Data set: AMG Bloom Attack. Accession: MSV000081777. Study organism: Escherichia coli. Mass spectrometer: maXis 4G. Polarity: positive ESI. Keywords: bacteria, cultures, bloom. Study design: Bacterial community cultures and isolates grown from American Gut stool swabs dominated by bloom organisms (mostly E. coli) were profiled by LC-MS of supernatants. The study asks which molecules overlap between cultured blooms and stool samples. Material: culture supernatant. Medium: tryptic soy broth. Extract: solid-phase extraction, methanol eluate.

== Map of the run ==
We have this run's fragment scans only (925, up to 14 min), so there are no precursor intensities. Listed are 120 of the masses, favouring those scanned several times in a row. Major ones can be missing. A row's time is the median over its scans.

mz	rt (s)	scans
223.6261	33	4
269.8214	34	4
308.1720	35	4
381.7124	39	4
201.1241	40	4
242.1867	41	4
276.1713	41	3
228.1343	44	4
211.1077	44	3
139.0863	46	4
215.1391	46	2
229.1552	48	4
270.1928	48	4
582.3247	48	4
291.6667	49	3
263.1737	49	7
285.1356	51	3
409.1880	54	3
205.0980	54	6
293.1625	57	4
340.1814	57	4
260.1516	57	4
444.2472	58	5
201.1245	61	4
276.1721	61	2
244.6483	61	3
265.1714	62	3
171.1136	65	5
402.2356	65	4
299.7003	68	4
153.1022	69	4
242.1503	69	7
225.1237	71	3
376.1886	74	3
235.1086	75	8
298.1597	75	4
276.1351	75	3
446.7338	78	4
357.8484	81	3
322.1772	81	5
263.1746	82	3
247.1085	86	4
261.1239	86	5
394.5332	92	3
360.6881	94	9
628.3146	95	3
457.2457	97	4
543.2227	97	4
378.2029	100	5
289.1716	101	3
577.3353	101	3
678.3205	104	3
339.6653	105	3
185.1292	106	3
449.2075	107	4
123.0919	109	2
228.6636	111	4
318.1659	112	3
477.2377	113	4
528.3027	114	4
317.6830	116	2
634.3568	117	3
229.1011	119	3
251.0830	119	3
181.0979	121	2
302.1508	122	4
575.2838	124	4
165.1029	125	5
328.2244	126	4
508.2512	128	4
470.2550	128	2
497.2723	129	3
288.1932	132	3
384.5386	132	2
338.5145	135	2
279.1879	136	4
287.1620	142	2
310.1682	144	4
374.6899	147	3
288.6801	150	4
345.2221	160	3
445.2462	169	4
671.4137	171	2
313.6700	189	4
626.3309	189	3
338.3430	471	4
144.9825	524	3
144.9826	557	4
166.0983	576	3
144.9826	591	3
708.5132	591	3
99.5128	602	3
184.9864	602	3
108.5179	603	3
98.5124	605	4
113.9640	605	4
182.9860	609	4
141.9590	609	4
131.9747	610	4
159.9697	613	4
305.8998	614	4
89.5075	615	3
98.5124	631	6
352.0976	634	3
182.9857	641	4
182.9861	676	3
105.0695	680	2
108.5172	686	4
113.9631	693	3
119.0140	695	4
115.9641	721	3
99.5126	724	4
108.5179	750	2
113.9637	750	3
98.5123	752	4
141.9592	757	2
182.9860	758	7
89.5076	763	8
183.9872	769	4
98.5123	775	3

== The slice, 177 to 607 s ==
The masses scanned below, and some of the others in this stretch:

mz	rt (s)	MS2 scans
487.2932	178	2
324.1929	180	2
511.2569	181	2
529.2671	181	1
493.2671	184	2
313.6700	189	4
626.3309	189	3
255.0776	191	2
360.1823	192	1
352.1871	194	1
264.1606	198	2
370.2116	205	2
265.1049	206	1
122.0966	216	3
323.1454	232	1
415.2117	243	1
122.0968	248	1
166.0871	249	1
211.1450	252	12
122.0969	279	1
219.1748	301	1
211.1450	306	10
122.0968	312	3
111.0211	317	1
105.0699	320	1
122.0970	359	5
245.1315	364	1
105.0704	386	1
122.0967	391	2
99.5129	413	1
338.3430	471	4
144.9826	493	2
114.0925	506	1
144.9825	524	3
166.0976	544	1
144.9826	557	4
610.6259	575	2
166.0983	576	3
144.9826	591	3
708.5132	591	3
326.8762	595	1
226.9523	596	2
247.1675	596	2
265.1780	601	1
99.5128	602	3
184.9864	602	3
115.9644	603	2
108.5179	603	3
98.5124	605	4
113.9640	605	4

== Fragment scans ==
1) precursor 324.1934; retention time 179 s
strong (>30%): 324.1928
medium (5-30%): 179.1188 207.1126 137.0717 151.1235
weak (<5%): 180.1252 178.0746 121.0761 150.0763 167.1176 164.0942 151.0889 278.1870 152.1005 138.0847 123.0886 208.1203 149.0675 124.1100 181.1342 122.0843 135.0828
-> Ion C16H26N3O4+, likely [M+H]+ of C16H25N3O4; structure open. Class: Carboxylic acids and derivatives.
Fragment ions:
  m/z 121.0761 C7H9N2+
  m/z 137.0717 C7H9N2O+
  m/z 150.0763 C5H12NO4+
  m/z 151.1235 C9H15N2+
  m/z 167.1176 C9H15N2O+
  m/z 179.1188 C10H15N2O+
  m/z 207.1126 C11H15N2O2+
  m/z 278.1870 C15H24N3O2+ loss of CH2O2
  m/z 324.1928 precursor

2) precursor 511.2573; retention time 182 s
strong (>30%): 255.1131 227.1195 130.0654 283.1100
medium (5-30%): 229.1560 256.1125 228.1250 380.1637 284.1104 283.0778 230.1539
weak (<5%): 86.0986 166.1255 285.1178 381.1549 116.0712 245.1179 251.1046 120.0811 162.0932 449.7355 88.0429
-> Ion C27H35N4O6+, likely [M+H]+ of C27H34N4O6; structure open.
Fragment ions:
  m/z 130.0654 C9H8N+
  m/z 227.1195 C14H15N2O+
  m/z 230.1539 C15H20NO+
  m/z 255.1131 C15H15N2O2+
  m/z 256.1125 C19H14N+
  m/z 285.1178 C11H17N4O5+
  m/z 380.1637 C26H22NO2+

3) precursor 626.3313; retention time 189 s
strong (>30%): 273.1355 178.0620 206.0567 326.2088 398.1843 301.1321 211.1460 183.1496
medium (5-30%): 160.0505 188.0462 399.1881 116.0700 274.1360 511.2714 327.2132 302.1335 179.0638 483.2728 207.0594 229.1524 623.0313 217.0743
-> Ion C31H44N7O7+, likely [M+H]+ of C31H43N7O7; structure open.
Fragment ions:
  m/z 116.0700 C5H10NO2+
  m/z 160.0505 C8H6N3O+
  m/z 183.1496 C10H19N2O+
  m/z 206.0567 C9H8N3O3+
  m/z 211.1460 C16H19+
  m/z 217.0743 C15H9N2+
  m/z 301.1321 C20H17N2O+
  m/z 398.1843 C20H24N5O4+

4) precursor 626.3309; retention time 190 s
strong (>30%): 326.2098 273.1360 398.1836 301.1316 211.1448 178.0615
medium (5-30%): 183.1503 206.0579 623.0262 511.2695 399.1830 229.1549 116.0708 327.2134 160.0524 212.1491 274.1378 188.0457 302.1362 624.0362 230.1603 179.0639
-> Ion C31H44N7O7+, likely [M+H]+ of C31H43N7O7; structure open.
Fragment ions:
  m/z 116.0708 C5H10NO2+
  m/z 178.0615 C8H8N3O2+
  m/z 183.1503 C10H19N2O+
  m/z 188.0457 C9H6N3O2+
  m/z 211.1448 C11H19N2O2+
  m/z 229.1549 C11H21N2O3+
  m/z 398.1836 C20H24N5O4+

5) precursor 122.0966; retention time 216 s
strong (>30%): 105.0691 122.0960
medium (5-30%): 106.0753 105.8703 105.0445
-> The ion is C8H12N+. Class: Benzene and substituted derivatives.
Fragment ions:
  m/z 105.0691 C8H9+ loss of NH3
  m/z 122.0960 precursor

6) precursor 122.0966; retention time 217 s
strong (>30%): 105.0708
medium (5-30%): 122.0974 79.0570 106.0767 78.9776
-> The ion is C8H12N+. Class: Benzene and substituted derivatives.
Fragment ions:
  m/z 105.0708 C8H9+ loss of NH3
  m/z 122.0974 precursor

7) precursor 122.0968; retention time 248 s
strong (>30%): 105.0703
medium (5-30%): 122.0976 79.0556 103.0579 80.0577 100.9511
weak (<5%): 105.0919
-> The ion is C8H12N+. Class: Benzene and substituted derivatives.
Fragment ions:
  m/z 79.0556 C6H7+ loss of C2H5N
  m/z 105.0703 C8H9+ loss of NH3
  m/z 122.0976 precursor

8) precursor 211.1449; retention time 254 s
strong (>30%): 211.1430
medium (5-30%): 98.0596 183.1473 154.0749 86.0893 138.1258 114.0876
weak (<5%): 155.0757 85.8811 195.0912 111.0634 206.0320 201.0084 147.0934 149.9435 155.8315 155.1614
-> Cyclo(proline-leucine), CC(C)CC1NC(=O)C2CCCN2C1=O or a close isomer (C11H18N2O2, [M+H]+).
Fragment ions:
  m/z 98.0596 C5H8NO+
  m/z 138.1258 C9H16N+ loss of C2H3NO2
  m/z 183.1473 C10H19N2O+ loss of CO
  m/z 211.1430 precursor
Ranked candidates for C11H18N2O2 [M+H]+:
  43% Cyclo(proline-leucine), CC(C)CC1NC(=O)C2CCCN2C1=O
  5% CCCCC1NC(=O)C2CCCN2C1=O
  52% something else

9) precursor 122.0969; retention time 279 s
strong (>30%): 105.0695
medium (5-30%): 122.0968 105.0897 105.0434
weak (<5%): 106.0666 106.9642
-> The ion is C8H12N+.
Fragment ions:
  m/z 105.0695 C8H9+ loss of NH3
  m/z 122.0968 precursor

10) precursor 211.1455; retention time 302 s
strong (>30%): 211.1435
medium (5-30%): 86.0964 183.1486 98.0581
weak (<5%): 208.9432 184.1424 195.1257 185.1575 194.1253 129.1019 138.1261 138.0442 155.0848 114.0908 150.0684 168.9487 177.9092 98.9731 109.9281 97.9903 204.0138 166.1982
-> Ion C11H19N2O2+, likely [M+H]+ of C11H18N2O2; structure open.
Fragment ions:
  m/z 86.0964 C5H12N+
  m/z 114.0908 C6H12NO+ loss of C5H7NO
  m/z 129.1019 C6H13N2O+ loss of C5H6O
  m/z 138.1261 C9H16N+ loss of C2H3NO2
  m/z 183.1486 C10H19N2O+ loss of CO
  m/z 211.1435 precursor
Ranked candidates for C11H18N2O2 [M+H]+:
  43% Cyclo(proline-leucine), CC(C)CC1NC(=O)C2CCCN2C1=O
  7% CCCCC1NC(=O)C2CCCN2C1=O
  50% something else

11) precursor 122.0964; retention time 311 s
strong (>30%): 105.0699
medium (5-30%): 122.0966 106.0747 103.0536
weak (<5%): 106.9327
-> The ion is C8H12N+. Class: Benzene and substituted derivatives.
Fragment ions:
  m/z 105.0699 C8H9+ loss of NH3
  m/z 122.0966 precursor

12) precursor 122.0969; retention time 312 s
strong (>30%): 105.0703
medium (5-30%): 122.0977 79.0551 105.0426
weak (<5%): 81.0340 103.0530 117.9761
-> The ion is C8H12N+.
Fragment ions:
  m/z 79.0551 C6H7+ loss of C2H5N
  m/z 105.0703 C8H9+ loss of NH3
  m/z 122.0977 precursor

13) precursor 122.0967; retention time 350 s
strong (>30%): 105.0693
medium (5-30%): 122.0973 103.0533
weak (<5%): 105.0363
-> The ion is C8H12N+. Class: Benzene and substituted derivatives.
Fragment ions:
  m/z 105.0693 C8H9+ loss of NH3
  m/z 122.0973 precursor

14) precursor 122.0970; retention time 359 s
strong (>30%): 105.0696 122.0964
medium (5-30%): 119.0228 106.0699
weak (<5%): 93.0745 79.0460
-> The ion is C8H12N+.
Fragment ions:
  m/z 105.0696 C8H9+ loss of NH3
  m/z 122.0964 precursor

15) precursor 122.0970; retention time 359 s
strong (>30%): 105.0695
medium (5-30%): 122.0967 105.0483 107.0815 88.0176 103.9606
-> The ion is C8H12N+.
Fragment ions:
  m/z 105.0695 C8H9+ loss of NH3
  m/z 122.0967 precursor

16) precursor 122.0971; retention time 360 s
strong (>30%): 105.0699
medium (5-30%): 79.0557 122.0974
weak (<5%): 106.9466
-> The ion is C8H12N+.
Fragment ions:
  m/z 79.0557 C6H7+ loss of C2H5N
  m/z 105.0699 C8H9+ loss of NH3
  m/z 122.0974 precursor

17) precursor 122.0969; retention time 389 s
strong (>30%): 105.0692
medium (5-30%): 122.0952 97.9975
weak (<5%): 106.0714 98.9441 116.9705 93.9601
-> The ion is C8H12N+.
Fragment ions:
  m/z 105.0692 C8H9+ loss of NH3
  m/z 122.0952 precursor

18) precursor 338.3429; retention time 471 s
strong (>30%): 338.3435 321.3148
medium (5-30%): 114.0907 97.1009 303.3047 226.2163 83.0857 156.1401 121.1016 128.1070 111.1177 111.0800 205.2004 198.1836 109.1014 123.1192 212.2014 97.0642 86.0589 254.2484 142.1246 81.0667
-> Ion C22H44NO+, likely [M+H]+ of C22H43NO; structure open.
Fragment ions:
  m/z 83.0857 C6H11+
  m/z 86.0589 C4H8NO+
  m/z 97.0642 C6H9O+
  m/z 97.1009 C7H13+
  m/z 109.1014 C8H13+
  m/z 111.0800 C7H11O+
  m/z 111.1177 C8H15+
  m/z 114.0907 C6H12NO+
  m/z 121.1016 C9H13+
  m/z 128.1070 C7H14NO+
  m/z 198.1836 C12H24NO+
  m/z 212.2014 C13H26NO+
  m/z 226.2163 C14H28NO+
  m/z 254.2484 C16H32NO+ loss of C6H12
  m/z 303.3047 C22H39+ loss of H2O + NH3
  m/z 321.3148 C22H41O+ loss of NH3
  m/z 338.3435 precursor

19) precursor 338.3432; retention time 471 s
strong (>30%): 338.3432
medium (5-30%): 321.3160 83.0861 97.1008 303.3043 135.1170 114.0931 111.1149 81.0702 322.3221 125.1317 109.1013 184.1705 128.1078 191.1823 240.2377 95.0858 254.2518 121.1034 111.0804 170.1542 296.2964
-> Ion C22H44NO+, likely [M+H]+ of C22H43NO; structure open. Class: Fatty Acyls.
Fragment ions:
  m/z 81.0702 C6H9+
  m/z 83.0861 C6H11+
  m/z 95.0858 C7H11+
  m/z 97.1008 C7H13+
  m/z 109.1013 C8H13+
  m/z 111.0804 C7H11O+
  m/z 111.1149 C8H15+
  m/z 125.1317 C9H17+
  m/z 128.1078 C7H14NO+
  m/z 135.1170 C10H15+
  m/z 170.1542 C10H20NO+
  m/z 184.1705 C11H22NO+
  m/z 296.2964 C19H38NO+ loss of C3H6
  m/z 303.3043 C22H39+ loss of H2O + NH3
  m/z 321.3160 C22H41O+ loss of NH3
  m/z 338.3432 precursor

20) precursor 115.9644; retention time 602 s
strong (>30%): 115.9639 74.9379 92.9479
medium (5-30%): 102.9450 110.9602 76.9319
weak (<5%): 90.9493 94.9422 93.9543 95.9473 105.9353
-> Likely inorganic or metal-containing ion.

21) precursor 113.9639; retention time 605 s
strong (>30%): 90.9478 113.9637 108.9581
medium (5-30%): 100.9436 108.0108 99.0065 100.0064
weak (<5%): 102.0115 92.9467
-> Reads as iron adduct ion (FeC2H4NO+).

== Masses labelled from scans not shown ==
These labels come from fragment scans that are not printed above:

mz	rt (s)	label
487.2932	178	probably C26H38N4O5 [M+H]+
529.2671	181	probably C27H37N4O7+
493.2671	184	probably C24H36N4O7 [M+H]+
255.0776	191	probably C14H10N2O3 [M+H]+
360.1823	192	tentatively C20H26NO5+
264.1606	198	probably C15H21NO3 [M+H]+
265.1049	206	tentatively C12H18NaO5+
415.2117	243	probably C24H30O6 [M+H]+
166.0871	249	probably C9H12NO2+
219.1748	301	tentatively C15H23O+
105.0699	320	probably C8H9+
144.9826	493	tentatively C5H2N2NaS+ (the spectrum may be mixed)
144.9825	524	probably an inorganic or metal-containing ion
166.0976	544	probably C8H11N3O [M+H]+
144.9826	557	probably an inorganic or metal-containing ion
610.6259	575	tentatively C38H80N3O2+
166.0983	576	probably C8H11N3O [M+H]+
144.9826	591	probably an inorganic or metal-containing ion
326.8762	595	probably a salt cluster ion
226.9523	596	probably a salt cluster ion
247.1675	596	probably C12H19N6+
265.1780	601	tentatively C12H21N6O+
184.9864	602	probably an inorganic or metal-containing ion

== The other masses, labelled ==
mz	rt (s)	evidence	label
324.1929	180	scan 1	probably C16H25N3O4 [M+H]+
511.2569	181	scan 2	probably C27H34N4O6 [M+H]+
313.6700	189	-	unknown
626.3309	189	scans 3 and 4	probably C31H43N7O7 [M+H]+
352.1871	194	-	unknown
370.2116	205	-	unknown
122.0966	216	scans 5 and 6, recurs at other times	C8H12N+ (perhaps background, or a peak's tail)
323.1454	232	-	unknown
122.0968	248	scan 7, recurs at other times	C8H12N+ (perhaps background, or a peak's tail)
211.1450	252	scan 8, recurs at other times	Cyclo(proline-leucine) or an isomer, C11H18N2O2 [M+H]+ (perhaps background, or a peak's tail)
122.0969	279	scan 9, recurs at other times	C8H12N+ (perhaps background, or a peak's tail)
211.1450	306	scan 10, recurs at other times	probably C11H18N2O2 [M+H]+ (perhaps background, or a peak's tail)
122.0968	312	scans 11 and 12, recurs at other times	C8H12N+ (perhaps background, or a peak's tail)
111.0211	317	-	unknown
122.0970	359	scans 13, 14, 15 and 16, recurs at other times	C8H12N+ (perhaps background, or a peak's tail)
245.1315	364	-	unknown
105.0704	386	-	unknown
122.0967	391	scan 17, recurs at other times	C8H12N+ (perhaps background, or a peak's tail)
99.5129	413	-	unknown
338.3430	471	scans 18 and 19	probably C22H43NO [M+H]+
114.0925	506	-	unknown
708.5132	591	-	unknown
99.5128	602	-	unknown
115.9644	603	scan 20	probably an inorganic or metal-containing ion
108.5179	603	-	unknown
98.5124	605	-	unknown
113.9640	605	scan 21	probably an iron adduct ion